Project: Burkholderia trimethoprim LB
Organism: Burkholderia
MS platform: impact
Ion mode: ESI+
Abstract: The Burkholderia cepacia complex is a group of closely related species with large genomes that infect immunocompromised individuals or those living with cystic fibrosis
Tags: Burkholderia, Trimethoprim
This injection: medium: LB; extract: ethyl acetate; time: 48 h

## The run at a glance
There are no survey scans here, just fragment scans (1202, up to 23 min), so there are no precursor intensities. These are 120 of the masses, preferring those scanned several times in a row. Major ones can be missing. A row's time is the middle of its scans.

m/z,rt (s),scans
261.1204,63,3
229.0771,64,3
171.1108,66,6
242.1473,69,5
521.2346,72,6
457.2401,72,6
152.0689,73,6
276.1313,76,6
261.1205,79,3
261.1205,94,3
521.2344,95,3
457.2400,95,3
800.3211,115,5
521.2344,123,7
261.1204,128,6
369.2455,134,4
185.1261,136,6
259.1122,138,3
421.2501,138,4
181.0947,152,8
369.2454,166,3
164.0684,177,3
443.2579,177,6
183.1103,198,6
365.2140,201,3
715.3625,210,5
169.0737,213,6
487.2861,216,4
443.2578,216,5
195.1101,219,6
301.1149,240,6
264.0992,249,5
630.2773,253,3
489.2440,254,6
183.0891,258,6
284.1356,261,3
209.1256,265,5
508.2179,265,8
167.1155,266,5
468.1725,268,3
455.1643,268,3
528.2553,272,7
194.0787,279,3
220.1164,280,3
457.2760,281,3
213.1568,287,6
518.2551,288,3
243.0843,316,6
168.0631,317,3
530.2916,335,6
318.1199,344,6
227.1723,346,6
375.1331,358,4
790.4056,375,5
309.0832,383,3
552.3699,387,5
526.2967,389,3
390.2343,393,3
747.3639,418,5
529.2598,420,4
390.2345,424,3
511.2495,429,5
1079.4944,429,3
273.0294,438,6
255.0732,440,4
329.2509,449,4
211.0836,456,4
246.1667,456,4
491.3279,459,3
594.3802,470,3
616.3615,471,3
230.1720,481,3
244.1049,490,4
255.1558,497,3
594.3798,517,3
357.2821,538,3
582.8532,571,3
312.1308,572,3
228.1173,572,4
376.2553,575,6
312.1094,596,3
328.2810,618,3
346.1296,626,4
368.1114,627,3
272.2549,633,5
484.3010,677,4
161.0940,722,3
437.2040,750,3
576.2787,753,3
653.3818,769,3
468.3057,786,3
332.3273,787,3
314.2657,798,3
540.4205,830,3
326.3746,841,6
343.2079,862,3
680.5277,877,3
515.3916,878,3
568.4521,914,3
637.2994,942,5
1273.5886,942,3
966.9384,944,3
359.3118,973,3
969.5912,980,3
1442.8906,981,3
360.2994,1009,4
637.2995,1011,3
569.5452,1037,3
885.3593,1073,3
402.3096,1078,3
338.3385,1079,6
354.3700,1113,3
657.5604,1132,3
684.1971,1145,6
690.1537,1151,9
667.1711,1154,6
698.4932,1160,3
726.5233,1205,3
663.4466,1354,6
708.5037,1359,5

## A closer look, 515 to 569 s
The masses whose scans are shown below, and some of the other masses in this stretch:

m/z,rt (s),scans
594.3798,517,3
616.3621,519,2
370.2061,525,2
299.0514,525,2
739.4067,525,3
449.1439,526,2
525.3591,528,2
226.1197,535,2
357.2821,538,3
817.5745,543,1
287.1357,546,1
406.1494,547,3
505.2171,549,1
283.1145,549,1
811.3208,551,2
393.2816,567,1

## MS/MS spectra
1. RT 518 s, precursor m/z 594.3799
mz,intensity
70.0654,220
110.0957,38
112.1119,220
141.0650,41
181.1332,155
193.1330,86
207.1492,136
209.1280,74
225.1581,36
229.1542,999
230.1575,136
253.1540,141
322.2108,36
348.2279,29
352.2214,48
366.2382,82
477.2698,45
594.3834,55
Small ions: 112.1119 C7H14N+, 70.0654 C4H8N+.

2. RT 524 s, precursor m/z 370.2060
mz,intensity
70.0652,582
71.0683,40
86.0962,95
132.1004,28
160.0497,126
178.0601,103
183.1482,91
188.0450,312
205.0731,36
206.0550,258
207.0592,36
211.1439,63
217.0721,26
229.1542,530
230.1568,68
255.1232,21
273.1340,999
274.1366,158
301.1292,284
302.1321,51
Small ions: 86.0962 C5H12N+, 70.0652 C4H8N+.

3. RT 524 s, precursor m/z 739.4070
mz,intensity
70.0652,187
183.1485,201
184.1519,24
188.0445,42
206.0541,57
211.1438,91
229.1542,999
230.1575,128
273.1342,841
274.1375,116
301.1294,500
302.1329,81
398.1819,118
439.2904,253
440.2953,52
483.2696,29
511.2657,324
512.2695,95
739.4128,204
Likely formula C37H54N8O8 ([M+H]+, ion C37H55N8O8+). Class: Carboxylic acids and derivatives.
Peak formulas, by exact mass:
- 739.4128 C37H55N8O8+ (precursor)
- 229.1542 C11H21N2O3+
- 211.1438 C11H19N2O2+
- 188.0445 C9H6N3O2+
- 183.1485 C10H19N2O+
- 70.0652 C4H8N+

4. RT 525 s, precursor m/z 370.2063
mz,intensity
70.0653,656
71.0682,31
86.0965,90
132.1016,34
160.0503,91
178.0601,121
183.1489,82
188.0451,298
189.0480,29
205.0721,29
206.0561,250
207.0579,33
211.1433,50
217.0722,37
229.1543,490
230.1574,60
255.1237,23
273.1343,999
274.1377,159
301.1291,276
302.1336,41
Small ions: 86.0965 C5H12N+, 70.0653 C4H8N+.

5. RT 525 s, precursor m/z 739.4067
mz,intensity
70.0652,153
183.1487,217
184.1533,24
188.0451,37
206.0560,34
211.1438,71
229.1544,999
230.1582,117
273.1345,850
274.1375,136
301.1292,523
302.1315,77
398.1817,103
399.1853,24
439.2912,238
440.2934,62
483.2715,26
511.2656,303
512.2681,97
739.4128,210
Likely formula C37H54N8O8 ([M+H]+, ion C37H55N8O8+). Class: Carboxylic acids and derivatives.
Peak formulas, by exact mass:
- 739.4128 C37H55N8O8+ (precursor)
- 229.1544 C11H21N2O3+
- 211.1438 C11H19N2O2+
- 183.1487 C10H19N2O+
- 70.0652 C4H8N+

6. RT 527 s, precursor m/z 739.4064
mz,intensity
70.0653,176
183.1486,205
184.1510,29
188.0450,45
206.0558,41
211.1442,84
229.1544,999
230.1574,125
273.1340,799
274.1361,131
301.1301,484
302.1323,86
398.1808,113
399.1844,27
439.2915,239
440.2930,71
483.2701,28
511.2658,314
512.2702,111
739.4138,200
Likely formula C37H54N8O8 ([M+H]+, ion C37H55N8O8+).
Peak formulas, by exact mass:
- 739.4138 C37H55N8O8+ (precursor)
- 229.1544 C11H21N2O3+
- 211.1442 C11H19N2O2+
- 206.0558 C9H8N3O3+
- 188.0450 C9H6N3O2+
- 183.1486 C10H19N2O+
- 70.0653 C4H8N+

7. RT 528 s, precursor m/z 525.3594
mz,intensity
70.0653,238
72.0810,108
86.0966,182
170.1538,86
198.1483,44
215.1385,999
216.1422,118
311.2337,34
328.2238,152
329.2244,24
Likely formula C27H48N4O6 ([M+H]+, ion C27H49N4O6+).
Peak formulas, by exact mass:
- 328.2238 C16H30N3O4+
- 215.1385 C10H19N2O3+
- 198.1483 C11H20NO2+
- 170.1538 C10H20NO+
- 86.0966 C5H12N+
- 72.0810 C4H10N+
- 70.0653 C4H8N+

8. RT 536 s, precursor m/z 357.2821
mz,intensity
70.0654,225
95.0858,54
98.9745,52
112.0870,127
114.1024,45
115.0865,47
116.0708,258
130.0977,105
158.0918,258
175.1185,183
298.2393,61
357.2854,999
[M+H]+ of C18H36N4O3; a weak lead is Arg-C12:0, CCCCCCCCCCCC(=O)NC(CCCNC(=N)N)C(=O)O or something close to it. Class: Carboxylic acids and derivatives.
Peak formulas, by exact mass:
- 357.2854 C18H37N4O3+ (precursor)
- 298.2393 C17H32NO3+
- 175.1185 C6H15N4O2+
- 158.0918 C6H12N3O2+
- 130.0977 C5H12N3O+
- 116.0708 C5H10NO2+
- 115.0865 C5H11N2O+
- 114.1024 C5H12N3+
- 112.0870 C5H10N3+
- 95.0858 C7H11+
- 70.0654 C4H8N+

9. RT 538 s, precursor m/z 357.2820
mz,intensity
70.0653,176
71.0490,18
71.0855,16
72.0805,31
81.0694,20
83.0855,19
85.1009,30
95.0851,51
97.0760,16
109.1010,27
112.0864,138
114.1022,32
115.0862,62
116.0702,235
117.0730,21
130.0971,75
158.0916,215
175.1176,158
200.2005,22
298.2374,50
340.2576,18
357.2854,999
[M+H]+ of C18H36N4O3; a weak lead is Arg-C12:0, CCCCCCCCCCCC(=O)NC(CCCNC(=N)N)C(=O)O or something close to it. Class: Carboxylic acids and derivatives.
Peak formulas, by exact mass:
- 357.2854 C18H37N4O3+ (precursor)
- 340.2576 C18H34N3O3+
- 298.2374 C17H32NO3+
- 200.2005 C12H26NO+
- 175.1176 C6H15N4O2+
- 158.0916 C6H12N3O2+
- 130.0971 C5H12N3O+
- 116.0702 C5H10NO2+
- 115.0862 C5H11N2O+
- 114.1022 C5H12N3+
- 112.0864 C5H10N3+
- 109.1010 C8H13+
- 97.0760 C5H9N2+
- 95.0851 C7H11+
- 85.1009 C6H13+
- 83.0855 C6H11+
- 81.0694 C6H9+
- 72.0805 C4H10N+
- 71.0855 C5H11+
- 71.0490 C4H7O+
- 70.0653 C4H8N+

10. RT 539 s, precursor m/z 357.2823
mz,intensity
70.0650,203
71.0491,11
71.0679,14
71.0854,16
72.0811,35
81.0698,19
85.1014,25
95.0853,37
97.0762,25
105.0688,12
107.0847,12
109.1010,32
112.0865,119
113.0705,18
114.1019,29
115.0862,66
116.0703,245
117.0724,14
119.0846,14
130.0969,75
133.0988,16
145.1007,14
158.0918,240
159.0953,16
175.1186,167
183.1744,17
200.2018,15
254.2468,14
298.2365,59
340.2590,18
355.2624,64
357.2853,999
[M+H]+ of C18H36N4O3; a weak lead is Arg-C12:0, CCCCCCCCCCCC(=O)NC(CCCNC(=N)N)C(=O)O or something close to it. Class: Carboxylic acids and derivatives.
Peak formulas, by exact mass:
- 357.2853 C18H37N4O3+ (precursor)
- 340.2590 C18H34N3O3+
- 298.2365 C17H32NO3+
- 254.2468 C16H32NO+
- 200.2018 C12H26NO+
- 183.1744 C12H23O+
- 175.1186 C6H15N4O2+
- 158.0918 C6H12N3O2+
- 145.1007 C11H13+
- 130.0969 C5H12N3O+
- 119.0846 C9H11+
- 116.0703 C5H10NO2+
- 115.0862 C5H11N2O+
- 114.1019 C5H12N3+
- 113.0705 C5H9N2O+
- 112.0865 C5H10N3+
- 109.1010 C8H13+
- 107.0847 C8H11+
- 105.0688 C8H9+
- 97.0762 C5H9N2+
- 95.0853 C7H11+
- 85.1014 C6H13+
- 81.0698 C6H9+
- 72.0811 C4H10N+
- 71.0854 C5H11+
- 71.0491 C4H7O+
- 70.0650 C4H8N+

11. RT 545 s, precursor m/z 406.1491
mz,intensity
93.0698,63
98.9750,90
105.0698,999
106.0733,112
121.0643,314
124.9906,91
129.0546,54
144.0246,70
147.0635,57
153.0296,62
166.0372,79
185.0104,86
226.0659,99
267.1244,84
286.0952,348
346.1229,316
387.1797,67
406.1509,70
Small ions: 105.0698 C8H9+, 93.0698 C7H9+.

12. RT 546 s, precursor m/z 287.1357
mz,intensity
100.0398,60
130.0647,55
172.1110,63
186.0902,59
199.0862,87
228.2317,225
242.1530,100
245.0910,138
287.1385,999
Ion formula probably C16H19N2O3+.
Peak formulas, by exact mass:
- 287.1385 C16H19N2O3+ (precursor)
- 245.0910 C13H13N2O3+
- 199.0862 C12H11N2O+
- 186.0902 C12H12NO+
- 172.1110 C12H14N+
- 130.0647 C9H8N+
- 100.0398 C4H6NO2+

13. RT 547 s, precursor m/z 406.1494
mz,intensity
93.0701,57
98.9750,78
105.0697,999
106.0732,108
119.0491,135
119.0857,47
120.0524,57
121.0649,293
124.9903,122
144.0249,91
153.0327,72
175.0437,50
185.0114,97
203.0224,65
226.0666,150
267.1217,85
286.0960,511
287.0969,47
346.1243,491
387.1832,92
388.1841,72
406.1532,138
Small ions: 105.0697 C8H9+, 93.0701 C7H9+.

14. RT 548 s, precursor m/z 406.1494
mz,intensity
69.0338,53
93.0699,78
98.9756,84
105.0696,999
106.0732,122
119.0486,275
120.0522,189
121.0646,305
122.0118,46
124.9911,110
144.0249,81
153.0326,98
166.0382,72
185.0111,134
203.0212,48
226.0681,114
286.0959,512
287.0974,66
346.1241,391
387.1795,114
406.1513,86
Small ions: 105.0696 C8H9+, 93.0699 C7H9+.

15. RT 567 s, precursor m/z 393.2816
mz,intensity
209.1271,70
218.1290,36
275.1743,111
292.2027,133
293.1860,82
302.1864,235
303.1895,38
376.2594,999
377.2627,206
[M+NH4]+ of C21H33N3O3; best candidate, uncertain: CC(C)(C)C(=O)Nc1cc(NC(=O)C(C)(C)C)cc(NC(=O)C(C)(C)C)c1. Class: Benzene and substituted derivatives.
Peak formulas, by exact mass:
- 376.2594 C21H34N3O3+
- 293.1860 C16H25N2O3+
- 292.2027 C16H26N3O2+
- 275.1743 C16H23N2O2+
- 209.1271 C11H17N2O2+
Possible structures for C21H33N3O3 [M+NH4]+ (probability):
- CC(C)(C)C(=O)Nc1cc(NC(=O)C(C)(C)C)cc(NC(=O)C(C)(C)C)c1: 0.67
- N-[3,5-bis(2-methylbutanoylamino)phenyl]-2-methylbutanamide, CCC(C)C(=O)Nc1cc(NC(=O)C(C)CC)cc(NC(=O)C(C)CC)c1: 0.05
- something else: 0.28

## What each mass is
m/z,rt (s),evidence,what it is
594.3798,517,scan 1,unknown
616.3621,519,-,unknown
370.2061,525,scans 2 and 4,unknown
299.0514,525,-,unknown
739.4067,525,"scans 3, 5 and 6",probably C37H54N8O8 [M+H]+
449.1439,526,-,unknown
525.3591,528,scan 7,probably C27H48N4O6 [M+H]+
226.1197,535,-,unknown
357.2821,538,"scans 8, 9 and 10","tentatively Arg-C12:0 or an isomer, C18H36N4O3 [M+H]+"
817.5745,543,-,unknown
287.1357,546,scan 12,tentatively C16H19N2O3+
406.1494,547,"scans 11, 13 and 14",unknown
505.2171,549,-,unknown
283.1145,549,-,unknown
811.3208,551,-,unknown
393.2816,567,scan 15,"tentatively CC(C)(C)C(=O)Nc1cc(NC(=O)C(C)(C)C)cc(NC(=O)C(C)(C)C)c1, C21H33N3O3 [M+NH4]+, usually a lab contaminant"